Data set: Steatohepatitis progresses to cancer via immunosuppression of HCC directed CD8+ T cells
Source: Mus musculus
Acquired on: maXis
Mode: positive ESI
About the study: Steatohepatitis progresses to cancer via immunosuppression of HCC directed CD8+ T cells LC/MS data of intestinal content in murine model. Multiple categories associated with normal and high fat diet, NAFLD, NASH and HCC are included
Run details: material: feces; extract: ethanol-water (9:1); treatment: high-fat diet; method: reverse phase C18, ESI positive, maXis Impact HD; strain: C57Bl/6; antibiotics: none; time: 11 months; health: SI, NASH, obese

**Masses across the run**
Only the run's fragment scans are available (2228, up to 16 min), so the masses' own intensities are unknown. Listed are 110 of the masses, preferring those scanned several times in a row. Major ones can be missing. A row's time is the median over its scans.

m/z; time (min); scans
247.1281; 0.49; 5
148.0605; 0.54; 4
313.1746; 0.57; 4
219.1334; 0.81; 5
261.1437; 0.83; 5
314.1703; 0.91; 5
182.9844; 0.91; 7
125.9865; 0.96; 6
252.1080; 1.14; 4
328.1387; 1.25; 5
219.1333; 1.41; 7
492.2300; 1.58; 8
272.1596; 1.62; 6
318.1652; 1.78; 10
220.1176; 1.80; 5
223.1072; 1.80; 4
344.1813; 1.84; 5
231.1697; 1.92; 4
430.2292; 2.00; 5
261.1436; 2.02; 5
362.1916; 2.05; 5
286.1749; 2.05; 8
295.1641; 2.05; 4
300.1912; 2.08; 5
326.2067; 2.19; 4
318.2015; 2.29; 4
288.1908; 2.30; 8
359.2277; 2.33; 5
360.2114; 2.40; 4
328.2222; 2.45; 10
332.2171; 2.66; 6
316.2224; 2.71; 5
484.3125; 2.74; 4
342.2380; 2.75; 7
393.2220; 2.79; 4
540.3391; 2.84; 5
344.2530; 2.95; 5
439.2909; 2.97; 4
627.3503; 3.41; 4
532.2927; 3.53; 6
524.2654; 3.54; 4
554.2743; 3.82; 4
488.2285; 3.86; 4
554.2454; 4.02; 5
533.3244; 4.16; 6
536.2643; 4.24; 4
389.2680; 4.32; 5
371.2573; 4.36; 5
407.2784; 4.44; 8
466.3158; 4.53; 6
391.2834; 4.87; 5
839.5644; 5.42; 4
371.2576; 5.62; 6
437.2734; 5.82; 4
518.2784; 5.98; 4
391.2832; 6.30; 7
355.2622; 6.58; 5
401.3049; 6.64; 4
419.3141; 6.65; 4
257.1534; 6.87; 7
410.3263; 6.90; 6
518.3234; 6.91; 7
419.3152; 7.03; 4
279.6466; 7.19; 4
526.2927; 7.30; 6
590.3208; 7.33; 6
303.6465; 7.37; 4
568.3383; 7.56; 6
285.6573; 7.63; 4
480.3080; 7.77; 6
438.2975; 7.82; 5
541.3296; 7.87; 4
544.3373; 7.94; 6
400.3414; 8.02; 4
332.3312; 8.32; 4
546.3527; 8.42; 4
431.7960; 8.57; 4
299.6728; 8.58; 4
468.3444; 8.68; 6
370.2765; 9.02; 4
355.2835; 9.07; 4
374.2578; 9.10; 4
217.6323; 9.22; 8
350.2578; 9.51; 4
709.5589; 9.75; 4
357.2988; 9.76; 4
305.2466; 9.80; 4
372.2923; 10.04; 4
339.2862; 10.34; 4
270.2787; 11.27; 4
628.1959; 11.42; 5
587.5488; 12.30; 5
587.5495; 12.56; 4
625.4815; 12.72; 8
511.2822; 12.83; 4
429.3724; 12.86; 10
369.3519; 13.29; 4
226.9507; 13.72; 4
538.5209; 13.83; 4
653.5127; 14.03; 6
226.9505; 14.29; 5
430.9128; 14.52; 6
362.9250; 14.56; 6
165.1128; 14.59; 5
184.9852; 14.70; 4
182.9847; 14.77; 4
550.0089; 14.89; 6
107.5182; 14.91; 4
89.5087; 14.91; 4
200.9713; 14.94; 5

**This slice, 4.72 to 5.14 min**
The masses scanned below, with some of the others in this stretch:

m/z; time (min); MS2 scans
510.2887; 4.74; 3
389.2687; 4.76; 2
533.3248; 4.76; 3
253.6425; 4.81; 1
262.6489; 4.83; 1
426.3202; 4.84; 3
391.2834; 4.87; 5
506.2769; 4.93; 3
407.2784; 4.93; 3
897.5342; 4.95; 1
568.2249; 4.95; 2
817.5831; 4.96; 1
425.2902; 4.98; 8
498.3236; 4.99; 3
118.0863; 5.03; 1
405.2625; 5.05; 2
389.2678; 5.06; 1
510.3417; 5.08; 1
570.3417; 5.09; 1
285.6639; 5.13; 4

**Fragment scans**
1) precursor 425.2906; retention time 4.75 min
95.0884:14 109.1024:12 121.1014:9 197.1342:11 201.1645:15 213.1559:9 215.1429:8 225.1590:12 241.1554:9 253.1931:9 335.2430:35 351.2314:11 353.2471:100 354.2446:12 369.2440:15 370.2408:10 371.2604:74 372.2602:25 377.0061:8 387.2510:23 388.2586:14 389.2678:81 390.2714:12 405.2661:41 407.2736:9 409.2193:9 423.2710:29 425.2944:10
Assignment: Ion C24H41O6+, likely [M+H]+ of C24H40O6; structure open.

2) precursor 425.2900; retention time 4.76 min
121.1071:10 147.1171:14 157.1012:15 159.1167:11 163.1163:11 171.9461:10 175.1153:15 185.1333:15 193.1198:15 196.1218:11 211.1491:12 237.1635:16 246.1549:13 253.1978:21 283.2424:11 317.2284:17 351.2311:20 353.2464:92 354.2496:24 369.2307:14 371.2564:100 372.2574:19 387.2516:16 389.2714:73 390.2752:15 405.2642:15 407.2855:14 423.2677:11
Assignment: Ion C24H41O6+, likely [M+H]+ of C24H40O6; structure open.

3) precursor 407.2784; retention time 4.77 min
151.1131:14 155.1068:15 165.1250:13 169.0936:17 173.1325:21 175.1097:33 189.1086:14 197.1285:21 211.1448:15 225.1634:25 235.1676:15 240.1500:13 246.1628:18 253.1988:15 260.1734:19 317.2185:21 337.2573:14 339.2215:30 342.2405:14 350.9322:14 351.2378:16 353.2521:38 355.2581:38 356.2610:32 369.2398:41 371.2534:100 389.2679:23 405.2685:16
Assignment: Ion C24H39O5+, likely [M+H]+ of C24H38O5; structure open. Much of the strong signal is not assigned to this ion.

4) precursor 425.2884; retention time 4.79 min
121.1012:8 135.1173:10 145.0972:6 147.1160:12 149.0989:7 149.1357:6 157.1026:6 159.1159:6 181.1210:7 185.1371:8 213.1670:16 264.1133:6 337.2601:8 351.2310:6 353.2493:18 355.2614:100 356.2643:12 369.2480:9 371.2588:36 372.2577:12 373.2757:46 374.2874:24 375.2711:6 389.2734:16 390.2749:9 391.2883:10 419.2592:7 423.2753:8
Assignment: Ion C24H41O6+, likely [M+H]+ of C24H40O6; structure open.

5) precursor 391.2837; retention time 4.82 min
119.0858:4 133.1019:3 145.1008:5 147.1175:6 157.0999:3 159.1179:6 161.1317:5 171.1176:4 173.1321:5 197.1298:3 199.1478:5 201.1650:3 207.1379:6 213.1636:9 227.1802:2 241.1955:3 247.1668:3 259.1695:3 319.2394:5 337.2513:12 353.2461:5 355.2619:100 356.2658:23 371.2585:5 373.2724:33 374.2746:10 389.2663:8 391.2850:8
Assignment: Composition C24H39O4+; not identified further. This scan alone may not settle the call.

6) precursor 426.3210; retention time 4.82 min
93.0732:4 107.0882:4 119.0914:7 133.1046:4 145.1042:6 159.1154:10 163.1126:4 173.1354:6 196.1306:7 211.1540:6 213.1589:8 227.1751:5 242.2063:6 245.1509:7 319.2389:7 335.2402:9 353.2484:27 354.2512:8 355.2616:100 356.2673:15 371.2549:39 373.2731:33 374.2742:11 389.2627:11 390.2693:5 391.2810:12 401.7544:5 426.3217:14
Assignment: Composition C24H44NO5+; not identified further. This scan alone may not settle the call.

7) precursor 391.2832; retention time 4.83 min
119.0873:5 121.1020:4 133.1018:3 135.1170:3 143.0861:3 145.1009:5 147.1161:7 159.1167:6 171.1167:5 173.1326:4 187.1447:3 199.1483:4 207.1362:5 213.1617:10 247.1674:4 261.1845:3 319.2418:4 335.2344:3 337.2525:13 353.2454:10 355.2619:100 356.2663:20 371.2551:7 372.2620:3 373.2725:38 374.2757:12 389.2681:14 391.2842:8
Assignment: Composition C24H39O4+; not identified further. This scan alone may not settle the call.

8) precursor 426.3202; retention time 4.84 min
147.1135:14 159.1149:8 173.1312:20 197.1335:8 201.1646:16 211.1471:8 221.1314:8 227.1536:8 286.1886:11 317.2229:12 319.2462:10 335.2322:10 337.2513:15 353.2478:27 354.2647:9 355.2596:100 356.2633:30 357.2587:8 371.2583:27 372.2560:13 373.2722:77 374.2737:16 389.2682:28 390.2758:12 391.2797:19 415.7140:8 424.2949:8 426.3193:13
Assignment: Composition C24H44NO5+; not identified further.

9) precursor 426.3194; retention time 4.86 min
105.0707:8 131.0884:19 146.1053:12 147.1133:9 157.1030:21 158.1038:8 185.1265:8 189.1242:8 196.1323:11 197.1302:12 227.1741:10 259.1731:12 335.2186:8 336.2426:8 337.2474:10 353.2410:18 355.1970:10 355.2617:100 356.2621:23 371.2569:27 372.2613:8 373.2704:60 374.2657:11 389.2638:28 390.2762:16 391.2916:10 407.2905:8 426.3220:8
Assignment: Best ion formula, uncertain: C24H44NO5+.

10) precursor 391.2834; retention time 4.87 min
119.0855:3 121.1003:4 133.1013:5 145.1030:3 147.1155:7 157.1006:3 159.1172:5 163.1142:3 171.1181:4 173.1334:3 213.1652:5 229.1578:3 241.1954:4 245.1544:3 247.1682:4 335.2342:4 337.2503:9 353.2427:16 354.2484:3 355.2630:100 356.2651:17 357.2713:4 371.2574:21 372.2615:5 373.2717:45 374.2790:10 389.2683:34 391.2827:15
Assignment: Composition C24H39O4+; not identified further. This scan alone may not settle the call.

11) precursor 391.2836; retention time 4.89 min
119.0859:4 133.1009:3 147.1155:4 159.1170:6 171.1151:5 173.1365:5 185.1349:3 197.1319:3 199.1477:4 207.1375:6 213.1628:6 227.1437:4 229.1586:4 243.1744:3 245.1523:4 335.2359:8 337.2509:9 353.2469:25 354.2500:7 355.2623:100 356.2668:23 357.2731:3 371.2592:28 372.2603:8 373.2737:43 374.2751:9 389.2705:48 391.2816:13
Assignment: Composition C24H39O4+; not identified further.
Assigned peaks:
- 391.2816 = C24H39O4+ (precursor)
- 373.2737 = C24H37O3+ (H2O lost)
- 355.2623 = C24H35O2+ (2 H2O lost)
- 207.1375 = C13H19O2+
- 159.1170 = C12H15+
- 119.0859 = C9H11+

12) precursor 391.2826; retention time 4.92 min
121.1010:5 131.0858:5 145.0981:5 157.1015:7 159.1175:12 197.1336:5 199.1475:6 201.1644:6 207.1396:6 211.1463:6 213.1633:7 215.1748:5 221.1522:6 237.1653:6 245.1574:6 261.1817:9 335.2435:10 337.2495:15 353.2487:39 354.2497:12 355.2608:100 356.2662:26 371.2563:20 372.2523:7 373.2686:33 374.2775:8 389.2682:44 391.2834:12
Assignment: Composition C24H39O4+; not identified further. This scan alone may not settle the call.

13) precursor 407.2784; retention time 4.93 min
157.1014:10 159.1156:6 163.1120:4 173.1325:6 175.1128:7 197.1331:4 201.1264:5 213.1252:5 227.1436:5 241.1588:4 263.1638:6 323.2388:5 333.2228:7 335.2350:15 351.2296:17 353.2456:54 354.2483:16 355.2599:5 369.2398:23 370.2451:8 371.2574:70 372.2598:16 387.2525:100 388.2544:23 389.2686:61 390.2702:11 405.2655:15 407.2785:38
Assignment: Composition C24H39O5+; not identified further. This scan alone may not settle the call.

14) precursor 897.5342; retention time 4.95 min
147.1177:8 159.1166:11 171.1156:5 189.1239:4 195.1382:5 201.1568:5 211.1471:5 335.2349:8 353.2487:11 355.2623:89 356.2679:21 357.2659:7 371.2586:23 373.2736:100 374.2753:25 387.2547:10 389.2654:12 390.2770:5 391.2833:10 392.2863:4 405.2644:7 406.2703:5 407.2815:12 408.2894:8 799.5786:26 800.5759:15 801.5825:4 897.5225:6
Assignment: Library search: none. No confident formula. Small ions: 159.1166 C12H15+, 147.1177 C11H15+.

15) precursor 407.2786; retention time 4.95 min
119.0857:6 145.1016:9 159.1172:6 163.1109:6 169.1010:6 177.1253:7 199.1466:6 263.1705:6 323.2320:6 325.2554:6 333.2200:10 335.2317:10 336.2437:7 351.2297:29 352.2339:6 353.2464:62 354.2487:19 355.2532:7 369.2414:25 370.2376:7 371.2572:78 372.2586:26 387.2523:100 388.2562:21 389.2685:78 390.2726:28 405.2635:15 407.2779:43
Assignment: Ion C24H39O5+, likely [M+H]+ of C24H38O5; structure open.

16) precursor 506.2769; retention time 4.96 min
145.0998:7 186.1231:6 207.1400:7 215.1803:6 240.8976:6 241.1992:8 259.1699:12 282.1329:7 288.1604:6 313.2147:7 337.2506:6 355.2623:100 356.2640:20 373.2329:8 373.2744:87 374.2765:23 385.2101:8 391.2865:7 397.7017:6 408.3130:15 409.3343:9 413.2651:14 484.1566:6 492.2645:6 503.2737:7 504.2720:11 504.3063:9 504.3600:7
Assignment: Composition C24H44NO8S+; not identified further. This scan alone may not settle the call.

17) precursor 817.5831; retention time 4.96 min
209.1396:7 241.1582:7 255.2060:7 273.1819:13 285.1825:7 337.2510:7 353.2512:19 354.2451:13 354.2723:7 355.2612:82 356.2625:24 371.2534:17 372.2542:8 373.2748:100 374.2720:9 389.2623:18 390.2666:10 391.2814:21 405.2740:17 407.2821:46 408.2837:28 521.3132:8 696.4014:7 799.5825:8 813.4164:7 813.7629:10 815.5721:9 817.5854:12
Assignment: Best ion formula, uncertain: C48H81O10+.

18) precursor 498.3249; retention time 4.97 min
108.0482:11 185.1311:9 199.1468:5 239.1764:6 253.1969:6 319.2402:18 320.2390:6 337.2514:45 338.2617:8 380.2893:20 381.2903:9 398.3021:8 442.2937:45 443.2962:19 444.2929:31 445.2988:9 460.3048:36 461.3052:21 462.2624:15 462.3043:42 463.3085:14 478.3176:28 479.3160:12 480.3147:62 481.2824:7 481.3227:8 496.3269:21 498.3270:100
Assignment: Ion C27H48NO5S+, likely [M+H]+ of C27H47NO5S; structure open.

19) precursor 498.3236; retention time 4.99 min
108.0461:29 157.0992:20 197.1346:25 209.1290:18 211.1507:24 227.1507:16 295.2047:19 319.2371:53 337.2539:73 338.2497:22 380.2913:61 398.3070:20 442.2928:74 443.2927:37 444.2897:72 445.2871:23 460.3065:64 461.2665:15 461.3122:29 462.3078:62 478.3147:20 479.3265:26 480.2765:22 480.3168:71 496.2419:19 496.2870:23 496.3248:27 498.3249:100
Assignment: Best ion formula, uncertain: C27H48NO5S+.

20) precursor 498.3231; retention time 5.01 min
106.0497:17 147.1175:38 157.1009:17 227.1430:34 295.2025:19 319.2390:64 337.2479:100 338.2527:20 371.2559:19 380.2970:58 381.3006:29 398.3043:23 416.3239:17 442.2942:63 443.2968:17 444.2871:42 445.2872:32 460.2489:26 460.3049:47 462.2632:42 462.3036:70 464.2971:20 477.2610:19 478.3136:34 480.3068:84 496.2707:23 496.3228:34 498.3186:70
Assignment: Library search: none. No confident formula. Neutral losses: 2 H2O to 462.3036. Small ions: 157.1009 C12H13+, 147.1175 C11H15+, 106.0497 C3H8NO3+.

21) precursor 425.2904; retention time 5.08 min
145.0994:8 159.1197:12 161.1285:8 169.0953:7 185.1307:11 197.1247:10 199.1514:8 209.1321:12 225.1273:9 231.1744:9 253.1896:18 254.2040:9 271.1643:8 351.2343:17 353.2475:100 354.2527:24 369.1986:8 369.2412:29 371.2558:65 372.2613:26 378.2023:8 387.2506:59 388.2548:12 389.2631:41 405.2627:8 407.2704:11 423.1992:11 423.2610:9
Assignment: Ion C24H41O6+, likely [M+H]+ of C24H40O6; structure open.

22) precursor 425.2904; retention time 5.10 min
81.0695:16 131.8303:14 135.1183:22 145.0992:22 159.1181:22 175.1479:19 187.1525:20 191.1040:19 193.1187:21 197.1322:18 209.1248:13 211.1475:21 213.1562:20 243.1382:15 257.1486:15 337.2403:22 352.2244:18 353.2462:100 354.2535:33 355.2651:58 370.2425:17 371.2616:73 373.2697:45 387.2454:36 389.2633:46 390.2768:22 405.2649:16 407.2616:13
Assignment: Composition C24H41O6+; not identified further. This scan alone may not settle the call.

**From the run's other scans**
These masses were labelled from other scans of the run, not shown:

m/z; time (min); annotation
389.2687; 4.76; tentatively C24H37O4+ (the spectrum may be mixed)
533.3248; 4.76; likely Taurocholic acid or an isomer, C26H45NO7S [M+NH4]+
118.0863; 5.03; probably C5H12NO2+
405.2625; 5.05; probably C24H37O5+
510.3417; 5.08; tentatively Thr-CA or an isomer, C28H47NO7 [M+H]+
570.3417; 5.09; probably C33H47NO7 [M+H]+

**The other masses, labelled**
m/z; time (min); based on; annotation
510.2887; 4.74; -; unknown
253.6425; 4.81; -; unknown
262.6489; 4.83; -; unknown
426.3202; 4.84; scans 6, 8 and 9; probably C24H44NO5+
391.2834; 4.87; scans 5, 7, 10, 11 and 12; probably C24H39O4+
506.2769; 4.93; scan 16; probably C24H44NO8S+
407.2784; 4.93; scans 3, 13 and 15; probably C24H38O5 [M+H]+ (the spectrum may be mixed)
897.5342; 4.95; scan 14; unknown
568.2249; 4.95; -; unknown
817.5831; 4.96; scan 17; tentatively C48H81O10+
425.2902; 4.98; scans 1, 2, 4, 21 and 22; probably C24H40O6 [M+H]+
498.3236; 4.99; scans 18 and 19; probably C27H47NO5S [M+H]+
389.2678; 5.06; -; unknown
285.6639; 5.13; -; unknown